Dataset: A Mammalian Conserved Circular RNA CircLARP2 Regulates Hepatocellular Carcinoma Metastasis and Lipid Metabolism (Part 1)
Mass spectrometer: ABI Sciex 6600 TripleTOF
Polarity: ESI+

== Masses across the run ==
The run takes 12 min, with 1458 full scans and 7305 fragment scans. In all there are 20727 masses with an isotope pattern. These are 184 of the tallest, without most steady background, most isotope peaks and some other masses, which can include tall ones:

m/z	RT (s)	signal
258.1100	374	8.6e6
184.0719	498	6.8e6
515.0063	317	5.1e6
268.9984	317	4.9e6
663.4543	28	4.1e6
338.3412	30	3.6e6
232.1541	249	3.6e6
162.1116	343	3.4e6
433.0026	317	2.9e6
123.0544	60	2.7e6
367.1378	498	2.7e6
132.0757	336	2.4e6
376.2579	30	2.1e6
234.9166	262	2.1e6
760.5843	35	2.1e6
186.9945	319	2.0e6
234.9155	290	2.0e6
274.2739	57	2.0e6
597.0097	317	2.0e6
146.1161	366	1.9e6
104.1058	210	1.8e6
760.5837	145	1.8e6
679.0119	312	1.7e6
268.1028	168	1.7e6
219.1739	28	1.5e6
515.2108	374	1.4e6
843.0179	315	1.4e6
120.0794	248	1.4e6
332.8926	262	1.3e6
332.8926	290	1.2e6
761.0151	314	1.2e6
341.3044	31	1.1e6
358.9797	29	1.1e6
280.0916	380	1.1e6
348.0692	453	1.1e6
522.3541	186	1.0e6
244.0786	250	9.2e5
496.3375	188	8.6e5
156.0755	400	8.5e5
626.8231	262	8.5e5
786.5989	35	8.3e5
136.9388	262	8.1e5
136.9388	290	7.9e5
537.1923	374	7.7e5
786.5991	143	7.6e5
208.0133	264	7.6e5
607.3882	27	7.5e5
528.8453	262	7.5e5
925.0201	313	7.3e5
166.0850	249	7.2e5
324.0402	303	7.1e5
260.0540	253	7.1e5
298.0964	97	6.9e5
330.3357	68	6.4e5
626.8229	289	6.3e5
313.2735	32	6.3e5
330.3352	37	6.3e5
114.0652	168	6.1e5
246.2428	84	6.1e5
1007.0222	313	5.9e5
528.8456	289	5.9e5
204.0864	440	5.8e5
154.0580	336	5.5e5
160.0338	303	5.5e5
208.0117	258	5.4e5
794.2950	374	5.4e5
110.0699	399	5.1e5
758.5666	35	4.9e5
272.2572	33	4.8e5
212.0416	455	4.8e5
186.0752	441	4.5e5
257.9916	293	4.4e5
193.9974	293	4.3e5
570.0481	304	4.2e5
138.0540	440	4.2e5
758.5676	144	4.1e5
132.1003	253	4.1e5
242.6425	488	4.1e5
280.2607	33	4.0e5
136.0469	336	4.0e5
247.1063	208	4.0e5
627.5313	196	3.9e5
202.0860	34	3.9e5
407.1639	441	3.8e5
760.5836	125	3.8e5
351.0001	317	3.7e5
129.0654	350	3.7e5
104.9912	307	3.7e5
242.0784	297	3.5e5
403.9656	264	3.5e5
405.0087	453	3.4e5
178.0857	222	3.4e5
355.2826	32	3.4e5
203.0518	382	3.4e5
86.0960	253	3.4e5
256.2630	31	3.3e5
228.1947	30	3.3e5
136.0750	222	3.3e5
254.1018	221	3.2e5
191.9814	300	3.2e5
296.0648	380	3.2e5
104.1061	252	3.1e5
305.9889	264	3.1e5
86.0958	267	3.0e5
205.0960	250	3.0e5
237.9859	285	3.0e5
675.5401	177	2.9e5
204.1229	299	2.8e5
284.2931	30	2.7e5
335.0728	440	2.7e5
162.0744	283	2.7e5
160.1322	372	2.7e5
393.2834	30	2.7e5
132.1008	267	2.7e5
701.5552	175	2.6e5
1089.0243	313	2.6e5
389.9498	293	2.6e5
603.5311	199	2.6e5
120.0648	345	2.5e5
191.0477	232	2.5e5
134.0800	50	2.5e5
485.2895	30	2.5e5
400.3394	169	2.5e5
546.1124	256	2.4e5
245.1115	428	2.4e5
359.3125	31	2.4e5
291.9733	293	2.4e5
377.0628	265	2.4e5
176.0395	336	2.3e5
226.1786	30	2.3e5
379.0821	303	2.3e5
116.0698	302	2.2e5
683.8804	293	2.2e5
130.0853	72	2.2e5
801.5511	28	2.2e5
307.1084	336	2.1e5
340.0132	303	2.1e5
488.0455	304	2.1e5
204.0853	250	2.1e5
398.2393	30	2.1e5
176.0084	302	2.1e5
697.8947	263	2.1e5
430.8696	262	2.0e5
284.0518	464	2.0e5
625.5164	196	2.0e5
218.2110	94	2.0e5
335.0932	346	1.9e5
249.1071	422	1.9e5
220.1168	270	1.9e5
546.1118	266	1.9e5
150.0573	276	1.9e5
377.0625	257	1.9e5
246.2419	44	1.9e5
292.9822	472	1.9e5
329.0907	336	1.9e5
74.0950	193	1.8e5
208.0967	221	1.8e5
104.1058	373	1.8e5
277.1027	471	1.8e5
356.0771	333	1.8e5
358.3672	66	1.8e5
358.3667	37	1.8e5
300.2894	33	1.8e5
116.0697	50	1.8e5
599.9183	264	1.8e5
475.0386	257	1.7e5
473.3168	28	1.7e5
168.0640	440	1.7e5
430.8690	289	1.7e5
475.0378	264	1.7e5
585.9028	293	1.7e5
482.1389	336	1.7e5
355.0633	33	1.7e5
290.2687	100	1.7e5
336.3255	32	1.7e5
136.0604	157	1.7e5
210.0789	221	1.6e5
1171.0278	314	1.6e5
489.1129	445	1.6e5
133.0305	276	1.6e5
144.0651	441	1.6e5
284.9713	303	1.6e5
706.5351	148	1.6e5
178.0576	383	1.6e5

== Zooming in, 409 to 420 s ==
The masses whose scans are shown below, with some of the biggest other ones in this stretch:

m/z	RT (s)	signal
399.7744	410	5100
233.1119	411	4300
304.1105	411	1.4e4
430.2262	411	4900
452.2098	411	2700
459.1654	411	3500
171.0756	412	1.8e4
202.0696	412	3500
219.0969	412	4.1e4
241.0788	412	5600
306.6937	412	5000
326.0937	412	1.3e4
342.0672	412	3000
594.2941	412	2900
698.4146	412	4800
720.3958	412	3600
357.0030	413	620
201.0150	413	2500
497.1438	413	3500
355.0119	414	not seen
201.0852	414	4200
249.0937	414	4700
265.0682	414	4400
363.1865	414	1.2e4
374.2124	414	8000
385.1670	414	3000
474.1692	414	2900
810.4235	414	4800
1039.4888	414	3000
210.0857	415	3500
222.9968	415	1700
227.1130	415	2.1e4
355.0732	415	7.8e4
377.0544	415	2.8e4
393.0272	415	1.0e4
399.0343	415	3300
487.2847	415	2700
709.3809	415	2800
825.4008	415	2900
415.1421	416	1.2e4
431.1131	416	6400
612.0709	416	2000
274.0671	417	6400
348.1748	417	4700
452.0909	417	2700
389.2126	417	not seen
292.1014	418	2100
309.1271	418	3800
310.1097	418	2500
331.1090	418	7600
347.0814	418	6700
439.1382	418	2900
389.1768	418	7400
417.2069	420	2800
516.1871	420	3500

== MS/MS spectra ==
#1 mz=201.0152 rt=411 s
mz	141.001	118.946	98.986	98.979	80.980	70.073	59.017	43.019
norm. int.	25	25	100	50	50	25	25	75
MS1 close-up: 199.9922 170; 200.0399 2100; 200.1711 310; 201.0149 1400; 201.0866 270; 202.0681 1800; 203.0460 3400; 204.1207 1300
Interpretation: Tentative composition C4H10O7P+. Some main peaks are unassigned, so the spectrum may be mixed.

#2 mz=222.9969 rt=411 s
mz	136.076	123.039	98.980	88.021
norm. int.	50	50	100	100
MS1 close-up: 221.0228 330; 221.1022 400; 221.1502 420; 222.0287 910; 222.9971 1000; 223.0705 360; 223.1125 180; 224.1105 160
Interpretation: Ion formula C4H9NaO7P+; adduct and structure open. Another ion of the same compound would help confirm this. Some main peaks are unassigned, so the spectrum may be mixed. The spectrum may be mixed.

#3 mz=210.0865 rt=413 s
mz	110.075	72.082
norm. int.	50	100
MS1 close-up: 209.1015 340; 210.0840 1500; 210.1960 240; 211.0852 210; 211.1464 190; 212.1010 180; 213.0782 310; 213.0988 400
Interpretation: Tentative composition C9H12N3O3+. Another ion of the same compound would help confirm this.

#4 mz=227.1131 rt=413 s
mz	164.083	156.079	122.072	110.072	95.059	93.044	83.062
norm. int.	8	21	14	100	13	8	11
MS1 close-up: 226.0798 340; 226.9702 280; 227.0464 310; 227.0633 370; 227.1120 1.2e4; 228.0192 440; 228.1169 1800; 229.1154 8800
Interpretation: [M+H]+ of Carnosine (C9H14N4O3); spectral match. NCCC(=O)NC(Cc1c[nH]cn1)C(=O)O. Class: Peptidomimetics.

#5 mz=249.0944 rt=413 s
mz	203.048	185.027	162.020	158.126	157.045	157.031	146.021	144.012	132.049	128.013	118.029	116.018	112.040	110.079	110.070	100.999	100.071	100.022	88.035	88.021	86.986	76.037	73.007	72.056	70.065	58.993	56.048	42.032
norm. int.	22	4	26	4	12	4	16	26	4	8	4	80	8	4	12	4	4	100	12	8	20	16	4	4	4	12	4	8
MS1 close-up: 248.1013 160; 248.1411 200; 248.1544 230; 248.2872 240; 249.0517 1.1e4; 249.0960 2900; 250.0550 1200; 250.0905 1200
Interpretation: Comes out with scan 4, and the two masses fit one molecule, C9H14N4O3, as [M+H]+ there and [M+Na]+ here. So this ion is probably C9H14N4NaO3+.

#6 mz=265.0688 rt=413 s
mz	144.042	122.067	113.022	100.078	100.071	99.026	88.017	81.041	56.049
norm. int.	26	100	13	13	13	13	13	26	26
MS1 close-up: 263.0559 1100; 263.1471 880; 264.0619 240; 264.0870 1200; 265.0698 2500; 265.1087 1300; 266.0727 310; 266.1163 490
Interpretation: Appears at about the same time as scan 4, and the two masses fit one molecule, C9H14N4O3, as [M+H]+ there and [M+K]+ here. Likely Carnosine, NCCC(=O)NC(Cc1cnc[nH]1)C(=O)O (C9H14N4O3, [M+K]+). Class: Peptidomimetics. Another ion of the same compound would help confirm this.

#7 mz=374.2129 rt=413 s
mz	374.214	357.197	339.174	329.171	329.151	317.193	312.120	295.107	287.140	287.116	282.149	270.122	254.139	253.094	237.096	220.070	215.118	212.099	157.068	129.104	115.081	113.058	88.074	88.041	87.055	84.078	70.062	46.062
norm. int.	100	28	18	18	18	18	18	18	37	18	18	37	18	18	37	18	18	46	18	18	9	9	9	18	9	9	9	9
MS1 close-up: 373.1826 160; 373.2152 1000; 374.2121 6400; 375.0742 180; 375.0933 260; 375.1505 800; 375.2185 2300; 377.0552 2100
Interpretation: Precursor loses H2O + NH3 to 339.174. Fragments with one fitting formula: 87.055 C3H7N2O+.

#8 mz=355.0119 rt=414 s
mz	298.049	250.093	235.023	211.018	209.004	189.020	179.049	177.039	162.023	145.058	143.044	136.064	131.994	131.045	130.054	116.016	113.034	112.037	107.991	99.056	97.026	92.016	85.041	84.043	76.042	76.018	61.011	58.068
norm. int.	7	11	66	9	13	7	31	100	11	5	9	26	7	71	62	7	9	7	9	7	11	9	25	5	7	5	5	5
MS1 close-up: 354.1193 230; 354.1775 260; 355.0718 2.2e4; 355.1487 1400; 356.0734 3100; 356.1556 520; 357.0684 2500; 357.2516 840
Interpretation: Fragments with one fitting formula: 143.044 C5H7N2O3+, 99.056 C4H7N2O+, 85.041 C3H5N2O+.

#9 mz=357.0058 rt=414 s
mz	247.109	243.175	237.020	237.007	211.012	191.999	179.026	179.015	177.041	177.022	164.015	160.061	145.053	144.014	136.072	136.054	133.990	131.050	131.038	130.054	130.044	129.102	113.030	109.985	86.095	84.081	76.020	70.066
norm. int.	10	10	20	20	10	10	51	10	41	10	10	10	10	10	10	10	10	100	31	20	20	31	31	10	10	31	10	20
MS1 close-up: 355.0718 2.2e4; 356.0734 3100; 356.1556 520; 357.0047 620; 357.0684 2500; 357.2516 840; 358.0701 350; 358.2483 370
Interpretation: Fragments with one fitting formula: 84.081 C5H10N+, 70.066 C4H8N+. Commonly read as 84.081 (lysine or pipecolate immonium), 70.066 (proline immonium), though other structures fit. The spectrum may be mixed.

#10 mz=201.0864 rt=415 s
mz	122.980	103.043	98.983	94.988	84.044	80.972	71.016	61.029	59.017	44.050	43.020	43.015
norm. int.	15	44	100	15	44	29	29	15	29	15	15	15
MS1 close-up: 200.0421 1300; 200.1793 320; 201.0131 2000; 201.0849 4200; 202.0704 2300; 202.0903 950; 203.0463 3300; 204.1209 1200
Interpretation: Ion formula C8H13N2O4+; adduct and structure open. Another ion of the same compound would help confirm this. Some main peaks are unassigned, so the spectrum may be mixed.

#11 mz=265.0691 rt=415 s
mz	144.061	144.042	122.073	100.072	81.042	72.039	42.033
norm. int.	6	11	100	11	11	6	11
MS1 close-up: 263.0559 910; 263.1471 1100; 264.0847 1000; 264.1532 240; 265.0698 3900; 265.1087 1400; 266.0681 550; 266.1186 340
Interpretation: Appears at about the same time as scan 4, and the two masses fit one molecule, C9H14N4O3, as [M+H]+ there and [M+K]+ here. Likely Carnosine, NCCC(=O)NC(Cc1cnc[nH]1)C(=O)O (C9H14N4O3, [M+K]+). Class: Peptidomimetics. Another ion of the same compound would help confirm this.

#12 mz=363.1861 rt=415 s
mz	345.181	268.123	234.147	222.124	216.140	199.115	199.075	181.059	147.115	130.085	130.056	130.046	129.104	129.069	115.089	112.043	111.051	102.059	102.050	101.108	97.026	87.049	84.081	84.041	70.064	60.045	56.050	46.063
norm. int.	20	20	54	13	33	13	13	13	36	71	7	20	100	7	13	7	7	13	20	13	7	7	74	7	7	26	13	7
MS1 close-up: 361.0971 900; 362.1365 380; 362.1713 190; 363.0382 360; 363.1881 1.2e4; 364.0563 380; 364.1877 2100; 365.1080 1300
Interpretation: Fragments with one fitting formula: 101.108 C5H13N2+, 84.081 C5H10N+, 60.045 C2H6NO+, 56.050 C3H6N+. Commonly read as 84.081 (lysine or pipecolate immonium), though other structures fit.

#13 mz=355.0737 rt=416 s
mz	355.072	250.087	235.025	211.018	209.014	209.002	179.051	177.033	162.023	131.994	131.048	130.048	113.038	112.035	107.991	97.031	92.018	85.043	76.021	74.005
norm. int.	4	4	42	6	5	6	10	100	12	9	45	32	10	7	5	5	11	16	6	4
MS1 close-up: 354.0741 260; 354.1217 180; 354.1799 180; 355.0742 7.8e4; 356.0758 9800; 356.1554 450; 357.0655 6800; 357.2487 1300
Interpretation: Assigned product ions: 177.033 C5H9N2O3S+, 162.023 C5H8NO3S+, 92.018 C2H6NOS+. Tentatively Cys-Gly disulfide, NC(CSSCC(N)C(=O)NCC(=O)O)C(=O)NCC(=O)O or a related isomer (C10H18N4O6S2, [M+H]+). Class: Carboxylic acids and derivatives.

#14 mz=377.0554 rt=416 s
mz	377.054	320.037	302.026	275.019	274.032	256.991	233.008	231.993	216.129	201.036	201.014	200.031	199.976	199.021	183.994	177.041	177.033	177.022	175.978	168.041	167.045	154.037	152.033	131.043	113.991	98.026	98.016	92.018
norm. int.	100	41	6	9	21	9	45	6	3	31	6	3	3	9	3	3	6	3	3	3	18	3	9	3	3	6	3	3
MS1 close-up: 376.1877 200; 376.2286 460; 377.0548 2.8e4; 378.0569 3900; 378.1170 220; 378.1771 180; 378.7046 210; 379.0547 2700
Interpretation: Appears at about the same time as scan 13, and together they fit one molecule, C10H18N4O6S2, as [M+H]+ there and [M+Na]+ here. Tentatively Cys-Gly disulfide, NC(CSSCC(N)C(=O)NCC(=O)O)C(=O)NCC(=O)O or a related isomer (C10H18N4O6S2, [M+Na]+). Class: Carboxylic acids and derivatives. Another ion of the same compound would help confirm this.

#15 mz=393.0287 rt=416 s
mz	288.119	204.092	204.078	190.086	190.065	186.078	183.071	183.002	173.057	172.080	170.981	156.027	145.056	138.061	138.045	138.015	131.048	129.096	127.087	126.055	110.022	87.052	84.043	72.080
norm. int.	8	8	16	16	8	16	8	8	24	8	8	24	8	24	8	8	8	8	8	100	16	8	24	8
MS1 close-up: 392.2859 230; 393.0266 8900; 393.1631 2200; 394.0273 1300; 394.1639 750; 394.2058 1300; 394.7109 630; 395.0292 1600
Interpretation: Comes out with scan 13, and together they fit one molecule, C10H18N4O6S2, as [M+H]+ there and [M+K]+ here. Tentatively Cys-Gly disulfide, NC(CSSCC(N)C(=O)NCC(=O)O)C(=O)NCC(=O)O or a related isomer (C10H18N4O6S2, [M+K]+). Class: Carboxylic acids and derivatives. Another ion of the same compound would help confirm this.

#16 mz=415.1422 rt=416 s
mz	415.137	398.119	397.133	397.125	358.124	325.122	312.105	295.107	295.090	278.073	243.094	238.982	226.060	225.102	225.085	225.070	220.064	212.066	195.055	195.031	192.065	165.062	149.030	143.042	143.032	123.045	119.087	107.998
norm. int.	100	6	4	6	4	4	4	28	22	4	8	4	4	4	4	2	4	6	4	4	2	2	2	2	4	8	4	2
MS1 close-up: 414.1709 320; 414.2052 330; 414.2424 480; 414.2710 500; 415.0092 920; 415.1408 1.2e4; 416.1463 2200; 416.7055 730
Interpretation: Precursor loses H2O to 397.133. Candidate ion formulas, none certain: C20H23N4O4S+, score 0.83. Top candidate: [M+H]+ of C20H22N4O4S.

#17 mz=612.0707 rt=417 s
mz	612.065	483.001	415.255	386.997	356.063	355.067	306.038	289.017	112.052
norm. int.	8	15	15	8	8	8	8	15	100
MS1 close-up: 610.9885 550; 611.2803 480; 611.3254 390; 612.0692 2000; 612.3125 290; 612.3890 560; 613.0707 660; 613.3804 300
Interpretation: Candidate ion formulas, none certain: C31H18NO13+, score 0.18; C31H19NO11P+, score 0.16. The spectrum may be mixed.

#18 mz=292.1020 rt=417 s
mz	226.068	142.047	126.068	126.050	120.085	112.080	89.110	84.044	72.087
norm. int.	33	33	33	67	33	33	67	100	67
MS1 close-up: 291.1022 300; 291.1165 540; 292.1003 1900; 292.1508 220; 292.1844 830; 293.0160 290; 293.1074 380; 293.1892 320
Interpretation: Tentative composition C11H18NO8+. Another ion of the same compound would help confirm this. Some main peaks are unassigned, so the spectrum may be mixed.

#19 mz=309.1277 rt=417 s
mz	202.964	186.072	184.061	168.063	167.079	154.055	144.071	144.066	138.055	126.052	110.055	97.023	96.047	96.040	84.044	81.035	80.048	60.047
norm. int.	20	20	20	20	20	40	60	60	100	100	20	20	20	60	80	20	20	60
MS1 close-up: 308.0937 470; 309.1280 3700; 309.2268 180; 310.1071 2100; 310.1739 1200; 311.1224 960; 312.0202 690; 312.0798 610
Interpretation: Assigned ions: 144.066 C6H10NO3+, 138.055 C7H8NO2+, 84.044 C4H6NO+, 80.048 C5H6N+. Ion C11H21N2O8+, likely [M+H]+ of C11H20N2O8; structure open.

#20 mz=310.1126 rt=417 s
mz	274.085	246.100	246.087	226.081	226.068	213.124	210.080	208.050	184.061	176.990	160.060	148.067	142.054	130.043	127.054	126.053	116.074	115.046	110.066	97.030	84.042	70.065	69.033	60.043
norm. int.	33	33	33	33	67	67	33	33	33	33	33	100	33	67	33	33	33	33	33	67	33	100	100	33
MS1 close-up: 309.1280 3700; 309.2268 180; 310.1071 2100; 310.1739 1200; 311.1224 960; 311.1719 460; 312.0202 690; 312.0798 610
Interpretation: Tentative composition C11H20NO9+. This scan alone may not settle the call.

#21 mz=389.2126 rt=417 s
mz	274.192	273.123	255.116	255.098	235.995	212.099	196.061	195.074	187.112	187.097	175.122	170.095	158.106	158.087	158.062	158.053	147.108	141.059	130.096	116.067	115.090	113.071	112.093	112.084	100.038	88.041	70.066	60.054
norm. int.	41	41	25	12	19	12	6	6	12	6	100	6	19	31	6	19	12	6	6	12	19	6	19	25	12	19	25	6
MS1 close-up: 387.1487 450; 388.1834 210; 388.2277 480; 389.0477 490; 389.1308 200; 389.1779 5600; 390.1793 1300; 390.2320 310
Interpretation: Fragments with one fitting formula: 113.071 C5H9N2O+, 88.041 C3H6NO2+, 70.066 C4H8N+. Commonly read as 70.066 (proline immonium), though other structures fit.

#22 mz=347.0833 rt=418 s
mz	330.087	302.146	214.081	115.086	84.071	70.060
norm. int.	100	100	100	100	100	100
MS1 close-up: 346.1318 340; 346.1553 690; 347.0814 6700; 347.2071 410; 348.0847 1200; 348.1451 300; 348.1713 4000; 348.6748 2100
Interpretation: Elutes with scan 19, and the two masses fit one molecule, C11H20N2O8, as [M+H]+ there and [M+K]+ here. The ion is then C11H20KN2O8+.

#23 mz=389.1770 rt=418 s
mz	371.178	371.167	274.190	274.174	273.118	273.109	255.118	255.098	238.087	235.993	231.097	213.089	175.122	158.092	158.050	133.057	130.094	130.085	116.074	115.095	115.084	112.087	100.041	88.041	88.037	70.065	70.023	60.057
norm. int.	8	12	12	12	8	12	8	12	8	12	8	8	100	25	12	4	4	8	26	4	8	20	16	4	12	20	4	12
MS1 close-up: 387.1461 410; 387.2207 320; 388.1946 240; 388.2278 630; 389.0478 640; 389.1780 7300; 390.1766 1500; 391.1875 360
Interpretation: Precursor loses H2O to 371.167. Fragments with one fitting formula: 70.065 C4H8N+. Commonly read as 70.065 (proline immonium), though other structures fit.

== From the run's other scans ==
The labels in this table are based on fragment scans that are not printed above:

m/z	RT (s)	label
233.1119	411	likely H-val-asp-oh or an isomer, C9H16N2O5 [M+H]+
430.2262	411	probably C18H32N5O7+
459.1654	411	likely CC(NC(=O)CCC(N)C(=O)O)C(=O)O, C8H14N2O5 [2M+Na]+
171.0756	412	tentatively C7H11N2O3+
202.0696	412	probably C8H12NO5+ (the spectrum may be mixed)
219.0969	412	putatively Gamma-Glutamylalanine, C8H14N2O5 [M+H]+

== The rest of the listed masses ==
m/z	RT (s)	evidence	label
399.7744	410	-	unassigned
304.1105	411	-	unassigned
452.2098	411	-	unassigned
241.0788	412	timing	probably [M+Na]+ of the molecule that gives 219.0969 (putatively Gamma-Glutamylalanine)
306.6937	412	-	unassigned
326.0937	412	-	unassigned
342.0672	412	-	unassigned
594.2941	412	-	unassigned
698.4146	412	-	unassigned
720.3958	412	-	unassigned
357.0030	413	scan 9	unassigned
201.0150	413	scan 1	tentatively C4H10O7P+ (the spectrum may be mixed)
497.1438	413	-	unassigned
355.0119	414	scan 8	unassigned
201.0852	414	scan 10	probably C8H13N2O4+ (the spectrum may be mixed)
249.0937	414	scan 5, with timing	probably [M+Na]+ of the molecule that gives 227.1130 (putatively Carnosine)
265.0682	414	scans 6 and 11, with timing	probably [M+K]+ of the molecule that gives 227.1130 (putatively Carnosine)
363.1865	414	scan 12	unassigned
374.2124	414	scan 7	unassigned
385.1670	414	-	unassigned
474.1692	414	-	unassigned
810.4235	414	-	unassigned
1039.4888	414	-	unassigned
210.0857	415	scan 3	tentatively C9H12N3O3+
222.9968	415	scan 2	probably C4H9NaO7P+ (the spectrum may be mixed)
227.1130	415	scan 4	putatively Carnosine, C9H14N4O3 [M+H]+
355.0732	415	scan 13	tentatively Cys-Gly disulfide or an isomer, C10H18N4O6S2 [M+H]+
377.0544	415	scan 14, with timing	probably [M+Na]+ of the molecule that gives 355.0732 (tentatively Cys-Gly disulfide or an isomer)
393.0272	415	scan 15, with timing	probably [M+K]+ of the molecule that gives 355.0732 (tentatively Cys-Gly disulfide or an isomer)
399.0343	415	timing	probably [M+2Na-H]+ of the molecule that gives 355.0732 (tentatively Cys-Gly disulfide or an isomer)
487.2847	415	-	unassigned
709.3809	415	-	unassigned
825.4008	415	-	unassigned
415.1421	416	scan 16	unassigned
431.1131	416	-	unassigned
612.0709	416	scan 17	unassigned
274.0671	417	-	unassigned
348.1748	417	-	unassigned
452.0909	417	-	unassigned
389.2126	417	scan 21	unassigned
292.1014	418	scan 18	tentatively C11H18NO8+ (the spectrum may be mixed)
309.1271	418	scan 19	probably C11H20N2O8 [M+H]+
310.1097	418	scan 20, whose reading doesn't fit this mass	unassigned
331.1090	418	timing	probably [M+Na]+ of the molecule that gives 309.1271 (C11H20N2O8)
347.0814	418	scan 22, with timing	probably [M+K]+ of the molecule that gives 309.1271 (C11H20N2O8)
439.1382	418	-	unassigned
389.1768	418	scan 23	unassigned
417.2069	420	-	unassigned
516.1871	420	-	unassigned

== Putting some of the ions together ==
- At 412 s, 2 masses probably come from one molecule, putatively Gamma-Glutamylalanine (C8H14N2O5): 219.0969 [M+H]+ and 241.0788 [M+Na]+.
- At 415 s, 3 masses probably come from one molecule, putatively Carnosine (C9H14N4O3): 227.1130 [M+H]+, 249.0937 [M+Na]+ and 265.0682 [M+K]+.
- At 415 s, 4 masses probably come from one molecule, tentatively Cys-Gly disulfide or an isomer (C10H18N4O6S2): 355.0732 [M+H]+, 377.0544 [M+Na]+, 393.0272 [M+K]+ and 399.0343 [M+2Na-H]+.
- At 418 s, 3 masses probably come from one molecule, C11H20N2O8: 309.1271 [M+H]+, 331.1090 [M+Na]+ and 347.0814 [M+K]+.